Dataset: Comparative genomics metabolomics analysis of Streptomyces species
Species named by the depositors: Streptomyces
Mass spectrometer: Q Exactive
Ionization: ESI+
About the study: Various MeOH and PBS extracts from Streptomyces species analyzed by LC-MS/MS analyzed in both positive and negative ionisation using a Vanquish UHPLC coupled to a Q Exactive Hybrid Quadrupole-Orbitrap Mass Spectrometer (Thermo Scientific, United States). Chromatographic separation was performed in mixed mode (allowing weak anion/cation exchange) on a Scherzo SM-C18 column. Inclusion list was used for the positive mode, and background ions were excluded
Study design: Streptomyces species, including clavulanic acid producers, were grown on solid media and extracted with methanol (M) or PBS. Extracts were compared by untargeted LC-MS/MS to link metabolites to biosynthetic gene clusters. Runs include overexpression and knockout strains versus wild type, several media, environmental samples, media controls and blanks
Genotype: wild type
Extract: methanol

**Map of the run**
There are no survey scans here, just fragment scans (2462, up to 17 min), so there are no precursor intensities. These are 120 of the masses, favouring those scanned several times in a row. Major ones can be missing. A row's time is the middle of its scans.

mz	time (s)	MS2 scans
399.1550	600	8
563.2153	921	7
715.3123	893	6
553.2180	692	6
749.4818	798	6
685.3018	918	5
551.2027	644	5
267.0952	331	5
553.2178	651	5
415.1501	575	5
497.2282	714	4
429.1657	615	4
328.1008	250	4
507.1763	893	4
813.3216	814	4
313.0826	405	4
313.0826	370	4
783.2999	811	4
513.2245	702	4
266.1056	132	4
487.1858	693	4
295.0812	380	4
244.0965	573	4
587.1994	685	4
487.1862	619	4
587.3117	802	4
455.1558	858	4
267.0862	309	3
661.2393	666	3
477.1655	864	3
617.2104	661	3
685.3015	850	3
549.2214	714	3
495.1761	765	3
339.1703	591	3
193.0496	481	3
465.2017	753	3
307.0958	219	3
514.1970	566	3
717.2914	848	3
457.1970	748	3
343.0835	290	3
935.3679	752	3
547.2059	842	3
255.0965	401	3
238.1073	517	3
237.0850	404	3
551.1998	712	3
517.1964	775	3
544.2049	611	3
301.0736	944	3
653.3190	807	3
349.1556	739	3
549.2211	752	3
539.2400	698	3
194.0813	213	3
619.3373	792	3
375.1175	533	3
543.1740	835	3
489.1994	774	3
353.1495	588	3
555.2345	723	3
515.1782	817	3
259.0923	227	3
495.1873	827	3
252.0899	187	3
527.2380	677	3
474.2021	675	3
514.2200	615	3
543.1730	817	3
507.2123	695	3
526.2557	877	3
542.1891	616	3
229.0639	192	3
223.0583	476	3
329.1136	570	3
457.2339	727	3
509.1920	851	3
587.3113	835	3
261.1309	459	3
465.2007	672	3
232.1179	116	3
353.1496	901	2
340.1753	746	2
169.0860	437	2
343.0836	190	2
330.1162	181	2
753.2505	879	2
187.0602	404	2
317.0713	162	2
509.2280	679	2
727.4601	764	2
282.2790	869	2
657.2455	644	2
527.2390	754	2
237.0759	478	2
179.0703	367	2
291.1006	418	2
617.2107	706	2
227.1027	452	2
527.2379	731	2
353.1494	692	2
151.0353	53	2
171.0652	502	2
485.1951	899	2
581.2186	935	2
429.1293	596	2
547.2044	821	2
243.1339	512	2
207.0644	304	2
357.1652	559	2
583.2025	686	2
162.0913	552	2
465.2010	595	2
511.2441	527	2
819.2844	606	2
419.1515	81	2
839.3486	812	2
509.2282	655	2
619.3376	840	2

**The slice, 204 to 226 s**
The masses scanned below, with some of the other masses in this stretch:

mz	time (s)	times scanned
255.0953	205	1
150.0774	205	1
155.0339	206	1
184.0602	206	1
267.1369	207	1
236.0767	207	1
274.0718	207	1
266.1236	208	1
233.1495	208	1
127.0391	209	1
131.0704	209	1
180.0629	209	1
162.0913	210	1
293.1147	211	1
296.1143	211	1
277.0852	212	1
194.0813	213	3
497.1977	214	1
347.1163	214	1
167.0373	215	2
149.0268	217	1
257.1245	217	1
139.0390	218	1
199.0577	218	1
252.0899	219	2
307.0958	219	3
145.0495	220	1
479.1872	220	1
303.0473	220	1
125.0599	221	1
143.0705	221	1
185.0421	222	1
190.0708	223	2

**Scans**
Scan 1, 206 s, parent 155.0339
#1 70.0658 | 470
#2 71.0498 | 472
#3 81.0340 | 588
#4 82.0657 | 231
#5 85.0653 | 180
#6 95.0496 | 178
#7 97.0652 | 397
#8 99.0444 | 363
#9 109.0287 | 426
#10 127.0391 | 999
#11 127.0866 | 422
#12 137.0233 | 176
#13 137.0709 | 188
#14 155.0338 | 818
Neutral losses: H2O to 137.0233, CO to 127.0391, CH2O2 to 109.0287, C2H2O3 to 81.0340. By mass alone: 137.0233 C7H5O3+, 127.0391 C6H7O3+, 109.0287 C6H5O2+, 99.0444 C5H7O2+, 95.0496 C6H7O+, 81.0340 C5H5O+, 71.0498 C4H7O+.

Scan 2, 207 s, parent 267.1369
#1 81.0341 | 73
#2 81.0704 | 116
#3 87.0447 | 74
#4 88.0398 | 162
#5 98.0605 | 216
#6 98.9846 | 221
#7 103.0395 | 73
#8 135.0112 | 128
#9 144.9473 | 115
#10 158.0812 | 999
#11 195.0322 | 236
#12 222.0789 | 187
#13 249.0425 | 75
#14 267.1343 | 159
Neutral losses: C2H7N to 222.0789. By mass alone: 103.0395 C4H7O3+, 88.0398 C3H6NO2+, 87.0447 C4H7O2+, 81.0704 C6H9+, 81.0341 C5H5O+. Candidate ion formulas, none certain: C10H23N2O4S+, score 0.17.

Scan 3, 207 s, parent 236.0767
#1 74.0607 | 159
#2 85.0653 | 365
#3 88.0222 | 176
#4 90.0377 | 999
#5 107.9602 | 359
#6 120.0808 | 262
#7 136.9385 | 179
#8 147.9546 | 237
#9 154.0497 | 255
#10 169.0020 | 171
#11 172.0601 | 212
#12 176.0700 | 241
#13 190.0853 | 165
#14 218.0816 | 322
Neutral losses: CH2O2 + H2O to 172.0601. By mass alone: 74.0607 C3H8NO+.

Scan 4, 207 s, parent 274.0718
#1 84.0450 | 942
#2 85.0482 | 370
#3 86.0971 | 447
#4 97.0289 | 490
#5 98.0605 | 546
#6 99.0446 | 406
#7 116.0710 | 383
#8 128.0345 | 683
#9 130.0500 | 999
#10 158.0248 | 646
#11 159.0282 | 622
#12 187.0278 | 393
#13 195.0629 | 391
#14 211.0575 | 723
By mass alone: 128.0345 C5H6NO3+, 116.0710 C5H10NO2+, 99.0446 C5H7O2+, 97.0289 C5H5O2+, 84.0450 C4H6NO+.

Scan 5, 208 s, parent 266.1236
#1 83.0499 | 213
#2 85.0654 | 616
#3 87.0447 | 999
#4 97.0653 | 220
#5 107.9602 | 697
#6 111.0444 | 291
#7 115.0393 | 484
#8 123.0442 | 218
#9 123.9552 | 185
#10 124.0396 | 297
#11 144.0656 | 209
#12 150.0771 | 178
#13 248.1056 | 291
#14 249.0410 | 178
Tentative composition C10H20NO7+. This ion alone may not settle the call.
Peak assignments:
  83.0499 C5H7O+
  85.0654 C5H9O+
  87.0447 C4H7O2+
  97.0653 C6H9O+
  111.0444 C6H7O2+
  115.0393 C5H7O3+
  123.0442 C7H7O2+
  124.0396 C6H6NO2+
  144.0656 C6H10NO3+
  150.0771 C5H12NO4+

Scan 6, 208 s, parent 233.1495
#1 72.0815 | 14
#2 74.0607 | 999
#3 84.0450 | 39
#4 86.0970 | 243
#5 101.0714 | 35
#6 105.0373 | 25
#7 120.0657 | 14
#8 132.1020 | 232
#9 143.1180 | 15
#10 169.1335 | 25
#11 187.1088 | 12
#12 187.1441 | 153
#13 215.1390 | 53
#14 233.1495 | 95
Likely formula C10H20N2O4 ([M+H]+, ion C10H21N2O4+). Class: Carboxylic acids and derivatives.
Peak assignments:
  74.0607 C3H8NO+
  86.0970 C5H12N+
  132.1020 C6H14NO2+
  187.1441 C9H19N2O2+
  215.1390 C10H19N2O3+
  233.1495 C10H21N2O4+ (precursor)

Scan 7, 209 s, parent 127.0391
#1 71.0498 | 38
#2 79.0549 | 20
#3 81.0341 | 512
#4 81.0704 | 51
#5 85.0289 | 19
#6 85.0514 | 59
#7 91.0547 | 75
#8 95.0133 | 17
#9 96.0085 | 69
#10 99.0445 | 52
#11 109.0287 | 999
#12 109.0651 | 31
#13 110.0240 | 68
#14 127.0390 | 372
Composition C6H7O3+; not identified further.
Peak assignments:
  81.0341 C5H5O+
  99.0445 C5H7O2+
  109.0287 C6H5O2+
  127.0390 C6H7O3+ (precursor)

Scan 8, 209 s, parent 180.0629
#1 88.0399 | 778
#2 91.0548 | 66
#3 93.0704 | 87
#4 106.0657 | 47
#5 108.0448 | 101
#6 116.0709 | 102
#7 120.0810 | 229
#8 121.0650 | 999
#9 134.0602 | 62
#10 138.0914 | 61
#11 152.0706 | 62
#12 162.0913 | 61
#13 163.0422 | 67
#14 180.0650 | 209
Composition C7H11NNaO3+; not identified further. This ion alone may not settle the call.

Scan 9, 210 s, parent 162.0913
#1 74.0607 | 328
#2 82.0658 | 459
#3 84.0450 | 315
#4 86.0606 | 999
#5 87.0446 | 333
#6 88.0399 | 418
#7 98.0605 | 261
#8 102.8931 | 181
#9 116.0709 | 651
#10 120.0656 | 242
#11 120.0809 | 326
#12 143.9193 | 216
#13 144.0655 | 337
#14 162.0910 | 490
Likely formula C10H11NO ([M+H]+, ion C10H12NO+).
Peak assignments:
  74.0607 C3H8NO+
  82.0658 C5H8N+
  84.0450 C4H6NO+
  86.0606 C4H8NO+
  98.0605 C5H8NO+
  120.0809 C8H10N+
  162.0910 C10H12NO+ (precursor)

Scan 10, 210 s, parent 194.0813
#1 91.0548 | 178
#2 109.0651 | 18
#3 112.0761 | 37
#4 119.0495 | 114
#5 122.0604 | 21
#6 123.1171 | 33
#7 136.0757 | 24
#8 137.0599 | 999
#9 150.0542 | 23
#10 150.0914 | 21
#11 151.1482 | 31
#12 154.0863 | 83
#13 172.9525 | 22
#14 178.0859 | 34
Composition C10H12NO3+; not identified further.
Peak assignments:
  91.0548 C7H7+
  119.0495 C8H7O+
  137.0599 C8H9O2+

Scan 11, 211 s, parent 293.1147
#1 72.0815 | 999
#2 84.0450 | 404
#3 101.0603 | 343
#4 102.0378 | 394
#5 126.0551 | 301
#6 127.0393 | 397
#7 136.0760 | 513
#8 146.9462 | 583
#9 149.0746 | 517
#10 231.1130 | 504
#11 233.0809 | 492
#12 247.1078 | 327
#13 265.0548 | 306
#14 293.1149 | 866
By mass alone: 136.0760 C8H10NO+, 127.0393 C6H7O3+, 126.0551 C6H8NO2+, 101.0603 C5H9O2+, 84.0450 C4H6NO+.

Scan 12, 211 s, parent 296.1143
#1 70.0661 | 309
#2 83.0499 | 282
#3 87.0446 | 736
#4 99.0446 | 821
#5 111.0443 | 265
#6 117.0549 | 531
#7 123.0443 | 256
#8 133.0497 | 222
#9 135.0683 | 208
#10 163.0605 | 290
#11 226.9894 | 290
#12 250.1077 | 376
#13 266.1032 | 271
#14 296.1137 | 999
Neutral losses: CH2O to 266.1032. By mass alone: 163.0605 C6H11O5+, 133.0497 C5H9O4+, 123.0443 C7H7O2+, 117.0549 C5H9O3+, 111.0443 C6H7O2+, 99.0446 C5H7O2+, 87.0446 C4H7O2+.

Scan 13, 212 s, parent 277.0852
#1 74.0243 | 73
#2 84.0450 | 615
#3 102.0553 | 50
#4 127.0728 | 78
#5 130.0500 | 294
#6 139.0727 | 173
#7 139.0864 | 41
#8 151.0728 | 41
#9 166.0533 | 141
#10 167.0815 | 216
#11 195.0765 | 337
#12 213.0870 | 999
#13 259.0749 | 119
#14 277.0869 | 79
Composition C10H17N2O5S+; not identified further. Class: Carboxylic acids and derivatives.
Peak assignments:
  74.0243 C2H4NO2+
  84.0450 C4H6NO+
  102.0553 C4H8NO2+
  130.0500 C5H8NO3+
  139.0864 C7H11N2O+
  166.0533 C5H12NO3S+
  167.0815 C8H11N2O2+
  195.0765 C9H11N2O3+
  213.0870 C9H13N2O4+
  259.0749 C10H15N2O4S+
  277.0869 C10H17N2O5S+ (precursor)

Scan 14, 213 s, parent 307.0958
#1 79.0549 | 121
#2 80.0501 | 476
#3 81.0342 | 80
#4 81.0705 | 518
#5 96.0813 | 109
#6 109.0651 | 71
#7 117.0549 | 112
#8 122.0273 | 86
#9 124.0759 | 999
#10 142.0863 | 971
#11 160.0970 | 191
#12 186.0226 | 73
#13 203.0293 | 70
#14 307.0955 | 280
Likely formula C11H18N2O6S ([M+H]+, ion C11H19N2O6S+). Class: Carboxylic acids and derivatives.
Peak assignments:
  79.0549 C6H7+
  80.0501 C5H6N+
  81.0342 C5H5O+
  81.0705 C6H9+
  96.0813 C6H10N+
  109.0651 C7H9O+
  117.0549 C5H9O3+
  122.0273 C3H8NO2S+
  124.0759 C7H10NO+
  142.0863 C7H12NO2+
  160.0970 C7H14NO3+
  186.0226 C7H8NO3S+
  307.0955 C11H19N2O6S+ (precursor)

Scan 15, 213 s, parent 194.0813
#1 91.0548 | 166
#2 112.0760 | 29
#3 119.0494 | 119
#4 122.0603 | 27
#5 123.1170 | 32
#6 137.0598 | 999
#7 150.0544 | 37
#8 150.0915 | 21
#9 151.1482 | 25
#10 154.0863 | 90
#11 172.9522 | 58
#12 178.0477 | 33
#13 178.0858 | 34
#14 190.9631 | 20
Composition C10H12NO3+; not identified further.
Peak assignments:
  91.0548 C7H7+
  119.0494 C8H7O+
  137.0598 C8H9O2+

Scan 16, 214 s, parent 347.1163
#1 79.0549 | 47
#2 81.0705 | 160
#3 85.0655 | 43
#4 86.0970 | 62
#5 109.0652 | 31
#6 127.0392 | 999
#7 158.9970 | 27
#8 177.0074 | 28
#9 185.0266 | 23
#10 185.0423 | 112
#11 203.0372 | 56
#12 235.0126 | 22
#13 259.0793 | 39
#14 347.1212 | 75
By mass alone: 127.0392 C6H7O3+, 86.0970 C5H12N+, 81.0705 C6H9+. Candidate ion formulas, none certain: C15H23O7S+, score 0.13.

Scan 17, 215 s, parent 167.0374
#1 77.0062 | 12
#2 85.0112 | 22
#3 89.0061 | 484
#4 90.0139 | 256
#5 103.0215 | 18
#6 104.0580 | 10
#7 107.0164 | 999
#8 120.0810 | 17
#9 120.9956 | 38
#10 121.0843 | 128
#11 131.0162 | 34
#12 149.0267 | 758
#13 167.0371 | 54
Likely formula C5H10O4S ([M+H]+, ion C5H11O4S+).
Peak assignments:
  89.0061 C3H5OS+
  107.0164 C3H7O2S+
  149.0267 C5H9O3S+
  167.0371 C5H11O4S+ (precursor)

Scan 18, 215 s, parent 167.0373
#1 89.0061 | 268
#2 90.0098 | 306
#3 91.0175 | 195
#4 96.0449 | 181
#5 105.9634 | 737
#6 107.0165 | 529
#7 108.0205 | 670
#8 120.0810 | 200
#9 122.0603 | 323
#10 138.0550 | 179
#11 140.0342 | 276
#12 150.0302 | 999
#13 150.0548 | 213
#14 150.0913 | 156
Neutral losses: C2H4O2 to 107.0165.

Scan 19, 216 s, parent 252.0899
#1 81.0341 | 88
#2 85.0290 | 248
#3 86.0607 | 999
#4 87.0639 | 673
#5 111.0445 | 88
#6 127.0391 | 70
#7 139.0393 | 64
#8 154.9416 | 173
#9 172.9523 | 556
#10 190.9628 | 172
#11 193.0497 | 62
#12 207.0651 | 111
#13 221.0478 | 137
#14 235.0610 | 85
Neutral losses: CH5N to 221.0478. By mass alone: 86.0607 C4H8NO+, 85.0290 C4H5O2+, 81.0341 C5H5O+.

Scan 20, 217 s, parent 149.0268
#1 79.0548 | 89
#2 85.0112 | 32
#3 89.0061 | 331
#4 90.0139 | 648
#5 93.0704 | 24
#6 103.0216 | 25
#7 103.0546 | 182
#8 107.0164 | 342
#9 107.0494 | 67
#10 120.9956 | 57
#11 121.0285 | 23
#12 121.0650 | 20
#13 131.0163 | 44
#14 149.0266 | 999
Appears at about the same time as scan 17, and the two masses fit one molecule, C5H10O4S, as [M+H]+ there and [M+H-H2O]+ here. So this ion is probably C5H9O3S+.
Peak assignments:
  85.0112 C4H5S+
  89.0061 C3H5OS+
  107.0164 C3H7O2S+
  120.9956 C3H5O3S+
  131.0163 C5H7O2S+
  149.0266 C5H9O3S+ (precursor)

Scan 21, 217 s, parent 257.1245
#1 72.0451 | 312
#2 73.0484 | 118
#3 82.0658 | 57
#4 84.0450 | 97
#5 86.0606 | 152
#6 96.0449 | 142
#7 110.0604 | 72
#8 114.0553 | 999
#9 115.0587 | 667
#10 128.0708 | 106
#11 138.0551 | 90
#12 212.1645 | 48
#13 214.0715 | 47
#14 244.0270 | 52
Tentative composition C10H17N4O4+.
Peak assignments:
  72.0451 C3H6NO+
  82.0658 C5H8N+
  84.0450 C4H6NO+
  86.0606 C4H8NO+
  96.0449 C5H6NO+
  110.0604 C6H8NO+
  114.0553 C5H8NO2+
  128.0708 C6H10NO2+
  138.0551 C7H8NO2+

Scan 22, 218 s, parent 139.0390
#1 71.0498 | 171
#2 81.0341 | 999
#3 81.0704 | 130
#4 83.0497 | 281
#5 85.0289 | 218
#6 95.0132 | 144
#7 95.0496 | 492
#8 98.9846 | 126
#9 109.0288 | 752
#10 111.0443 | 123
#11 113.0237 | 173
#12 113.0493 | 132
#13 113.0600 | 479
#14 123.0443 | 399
Neutral losses: CO to 111.0443, CH2O to 109.0288, CO2 to 95.0496. By mass alone: 123.0443 C7H7O2+, 113.0237 C5H5O3+, 111.0443 C6H7O2+, 109.0288 C6H5O2+, 95.0496 C6H7O+, 95.0132 C5H3O2+, 85.0289 C4H5O2+, 83.0497 C5H7O+, 81.0341 C5H5O+.

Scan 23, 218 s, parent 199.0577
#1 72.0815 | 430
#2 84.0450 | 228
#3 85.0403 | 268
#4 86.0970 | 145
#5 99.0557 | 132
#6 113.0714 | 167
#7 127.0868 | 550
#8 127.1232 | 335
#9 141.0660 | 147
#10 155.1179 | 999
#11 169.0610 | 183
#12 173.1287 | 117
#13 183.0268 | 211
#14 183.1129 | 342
By mass alone: 169.0610 C7H9N2O3+, 141.0660 C6H9N2O2+.

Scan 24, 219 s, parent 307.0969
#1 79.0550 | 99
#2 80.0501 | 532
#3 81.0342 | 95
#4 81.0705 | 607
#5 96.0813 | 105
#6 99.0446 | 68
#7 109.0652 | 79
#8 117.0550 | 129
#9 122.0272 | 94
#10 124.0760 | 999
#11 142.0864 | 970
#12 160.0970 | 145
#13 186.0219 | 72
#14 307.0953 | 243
Likely formula C11H18N2O6S ([M+H]+, ion C11H19N2O6S+). Class: Carboxylic acids and derivatives.
Peak assignments:
  79.0550 C6H7+
  80.0501 C5H6N+
  81.0342 C5H5O+
  81.0705 C6H9+
  96.0813 C6H10N+
  99.0446 C5H7O2+
  109.0652 C7H9O+
  117.0550 C5H9O3+
  122.0272 C3H8NO2S+
  124.0760 C7H10NO+
  142.0864 C7H12NO2+
  160.0970 C7H14NO3+
  186.0219 C7H8NO3S+
  307.0953 C11H19N2O6S+ (precursor)

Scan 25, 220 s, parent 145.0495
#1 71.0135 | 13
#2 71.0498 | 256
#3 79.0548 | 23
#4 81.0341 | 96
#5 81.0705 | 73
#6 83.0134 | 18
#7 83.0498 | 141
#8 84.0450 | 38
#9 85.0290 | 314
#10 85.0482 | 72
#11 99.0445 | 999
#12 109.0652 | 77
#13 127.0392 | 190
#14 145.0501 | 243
Composition C6H9O4+; not identified further.
Peak assignments:
  71.0498 C4H7O+
  81.0341 C5H5O+
  83.0498 C5H7O+
  85.0290 C4H5O2+
  99.0445 C5H7O2+
  127.0392 C6H7O3+
  145.0501 C6H9O4+ (precursor)

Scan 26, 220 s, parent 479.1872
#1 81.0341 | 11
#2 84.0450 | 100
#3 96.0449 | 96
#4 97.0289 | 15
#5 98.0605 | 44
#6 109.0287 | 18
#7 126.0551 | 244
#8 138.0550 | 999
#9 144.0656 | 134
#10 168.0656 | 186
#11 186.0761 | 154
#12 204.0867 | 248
[M+H-H2O]+ of C19H32N2O13; probably (NAG)(NAM)-None, CC(=O)NC1C(OC2C(CO)OC(O)C(NC(C)=O)C2OC(C)C(=O)O)OC(CO)C(O)C1O or a near isomer. Class: Organooxygen compounds.
Candidates, with the chance of each:
  (NAG)(NAM)-None, CC(=O)NC1C(OC2C(CO)OC(O)C(NC(C)=O)C2OC(C)C(=O)O)OC(CO)C(O)C1O as [M+H-H2O]+ (0.26)
  (NAG)(anNAM)-None, CC(=O)NC1C(OC2C3COC(O3)C(NC(C)=O)C2OC(C)C(=O)O)OC(CO)C(O)C1O as [M+H]+ (0.07)
  beta-MurNAc-(1->4)-GlcpNAc, CC(=O)NC1C(O)OC(CO)C(OC2OC(CO)C(O)C(OC(C)C(=O)O)C2NC(C)=O)C1O as [M+H-H2O]+ (0.07)
  CC(=O)NC1C(OC(=O)C(C)OC2C(O)C(CO)OC(O)C2NC(C)=O)OC(CO)C(O)C1O as [M+H-H2O]+ (0.03)
  other (0.57)
Peak assignments:
  84.0450 C4H6NO+
  96.0449 C5H6NO+
  98.0605 C5H8NO+
  126.0551 C6H8NO2+
  138.0550 C7H8NO2+
  144.0656 C6H10NO3+
  168.0656 C8H10NO3+
  186.0761 C8H12NO4+
  204.0867 C8H14NO5+

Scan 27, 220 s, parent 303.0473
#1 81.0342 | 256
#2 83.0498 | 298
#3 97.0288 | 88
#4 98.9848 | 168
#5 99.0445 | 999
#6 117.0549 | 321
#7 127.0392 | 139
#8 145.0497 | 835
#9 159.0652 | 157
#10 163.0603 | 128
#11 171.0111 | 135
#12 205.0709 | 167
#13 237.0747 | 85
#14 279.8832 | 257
Neutral losses: H3PO4 to 205.0709. Candidate ion formulas, none certain: C8H16O10P+, score 0.59; C13H12NaO7+, score 0.16; C10H16KO8+, score 0.09. The first would be C8H15O10P as [M+H]+. Under C8H16O10P+: fragments: 205.0709 C8H13O6+, 163.0603 C6H11O5+, 159.0652 C7H11O4+, 145.0497 C6H9O4+, 127.0392 C6H7O3+, 117.0549 C5H9O3+, 99.0445 C5H7O2+, 98.9848 H4O4P+, 97.0288 C5H5O2+, 83.0498 C5H7O+, 81.0342 C5H5O+.

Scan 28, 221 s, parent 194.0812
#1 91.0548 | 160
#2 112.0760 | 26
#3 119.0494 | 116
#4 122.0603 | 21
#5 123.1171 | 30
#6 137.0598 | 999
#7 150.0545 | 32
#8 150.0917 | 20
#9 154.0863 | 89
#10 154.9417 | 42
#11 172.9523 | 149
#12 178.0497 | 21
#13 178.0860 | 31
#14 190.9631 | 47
Composition C10H12NO3+; not identified further.
Peak assignments:
  91.0548 C7H7+
  119.0494 C8H7O+
  137.0598 C8H9O2+

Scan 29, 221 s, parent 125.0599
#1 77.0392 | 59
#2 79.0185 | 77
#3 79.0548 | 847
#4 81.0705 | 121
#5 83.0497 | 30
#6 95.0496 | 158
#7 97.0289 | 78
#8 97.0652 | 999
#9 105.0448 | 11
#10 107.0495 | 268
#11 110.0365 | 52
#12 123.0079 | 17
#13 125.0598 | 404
Composition C7H9O2+; not identified further.
Peak assignments:
  77.0392 C6H5+
  79.0185 C5H3O+
  79.0548 C6H7+
  81.0705 C6H9+
  95.0496 C6H7O+
  97.0289 C5H5O2+
  97.0652 C6H9O+
  107.0495 C7H7O+
  125.0598 C7H9O2+ (precursor)

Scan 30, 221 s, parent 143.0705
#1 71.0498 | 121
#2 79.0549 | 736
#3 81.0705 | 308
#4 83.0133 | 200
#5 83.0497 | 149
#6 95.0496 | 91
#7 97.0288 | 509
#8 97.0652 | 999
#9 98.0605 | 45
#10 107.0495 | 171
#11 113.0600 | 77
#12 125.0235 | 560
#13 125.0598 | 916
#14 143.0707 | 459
Composition C7H11O3+; not identified further.
Peak assignments:
  71.0498 C4H7O+
  79.0549 C6H7+
  81.0705 C6H9+
  83.0133 C4H3O2+
  83.0497 C5H7O+
  95.0496 C6H7O+
  97.0288 C5H5O2+
  97.0652 C6H9O+
  107.0495 C7H7O+
  113.0600 C6H9O2+
  125.0598 C7H9O2+
  143.0707 C7H11O3+ (precursor)

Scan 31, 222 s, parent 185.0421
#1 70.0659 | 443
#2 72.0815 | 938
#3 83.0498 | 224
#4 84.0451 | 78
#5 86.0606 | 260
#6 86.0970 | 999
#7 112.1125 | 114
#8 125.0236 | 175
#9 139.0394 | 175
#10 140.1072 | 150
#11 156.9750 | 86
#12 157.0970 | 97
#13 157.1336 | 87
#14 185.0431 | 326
No confident match or formula.

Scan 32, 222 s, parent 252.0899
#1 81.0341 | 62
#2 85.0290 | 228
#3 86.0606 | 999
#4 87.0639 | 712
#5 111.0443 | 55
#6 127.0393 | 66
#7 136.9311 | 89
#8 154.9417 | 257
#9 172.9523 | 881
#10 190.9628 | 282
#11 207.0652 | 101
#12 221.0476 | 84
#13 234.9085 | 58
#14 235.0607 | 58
By mass alone: 86.0606 C4H8NO+, 85.0290 C4H5O2+, 81.0341 C5H5O+.

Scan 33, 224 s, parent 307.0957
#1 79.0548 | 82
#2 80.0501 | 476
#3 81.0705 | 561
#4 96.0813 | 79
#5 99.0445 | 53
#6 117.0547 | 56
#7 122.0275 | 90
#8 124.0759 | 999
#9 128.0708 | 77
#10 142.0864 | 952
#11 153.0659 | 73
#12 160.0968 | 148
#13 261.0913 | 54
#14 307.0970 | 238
Likely formula C11H18N2O6S ([M+H]+, ion C11H19N2O6S+). Class: Carboxylic acids and derivatives.
Peak assignments:
  79.0548 C6H7+
  80.0501 C5H6N+
  81.0705 C6H9+
  96.0813 C6H10N+
  99.0445 C5H7O2+
  117.0547 C5H9O3+
  122.0275 C3H8NO2S+
  124.0759 C7H10NO+
  128.0708 C6H10NO2+
  142.0864 C7H12NO2+
  153.0659 C7H9N2O2+
  160.0968 C7H14NO3+
  261.0913 C10H17N2O4S+
  307.0970 C11H19N2O6S+ (precursor)

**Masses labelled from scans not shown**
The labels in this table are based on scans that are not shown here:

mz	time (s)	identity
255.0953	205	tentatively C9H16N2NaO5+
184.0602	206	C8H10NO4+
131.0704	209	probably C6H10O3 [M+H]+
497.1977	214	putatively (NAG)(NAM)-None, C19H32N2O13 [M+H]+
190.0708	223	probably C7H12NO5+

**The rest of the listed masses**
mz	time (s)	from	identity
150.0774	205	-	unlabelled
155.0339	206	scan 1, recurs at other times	unlabelled (perhaps background, or a peak's tail)
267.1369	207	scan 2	unlabelled
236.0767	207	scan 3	unlabelled
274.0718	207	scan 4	unlabelled
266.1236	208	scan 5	tentatively C10H20NO7+
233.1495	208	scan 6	probably C10H20N2O4 [M+H]+
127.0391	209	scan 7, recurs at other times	C6H7O3+ (perhaps background, or a peak's tail)
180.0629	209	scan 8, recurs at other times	probably C7H11NNaO3+ (perhaps background, or a peak's tail)
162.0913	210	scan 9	probably C10H11NO [M+H]+
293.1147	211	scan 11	unlabelled
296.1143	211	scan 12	unlabelled
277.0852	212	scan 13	C10H17N2O5S+
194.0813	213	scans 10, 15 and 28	C10H12NO3+
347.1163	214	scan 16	unlabelled
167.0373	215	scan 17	probably C5H10O4S [M+H]+
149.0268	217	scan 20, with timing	probably [M+H-H2O]+ of the molecule that gives 167.0373 (C5H10O4S)
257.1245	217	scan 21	tentatively C10H17N4O4+
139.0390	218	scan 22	unlabelled
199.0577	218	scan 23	unlabelled
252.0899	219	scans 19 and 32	unlabelled
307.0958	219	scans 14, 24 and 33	probably C11H18N2O6S [M+H]+
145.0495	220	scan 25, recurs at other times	C6H9O4+ (perhaps background, or a peak's tail)
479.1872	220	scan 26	likely (NAG)(NAM)-None or an isomer, C19H32N2O13 [M+H-H2O]+
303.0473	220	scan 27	unlabelled
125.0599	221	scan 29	C7H9O2+
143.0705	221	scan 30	C7H11O3+
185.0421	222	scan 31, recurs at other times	unlabelled (perhaps background, or a peak's tail)

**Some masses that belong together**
- At 215 s, 2 masses probably come from one molecule, C5H10O4S: 167.0373 [M+H]+ and 149.0268 [M+H-H2O]+.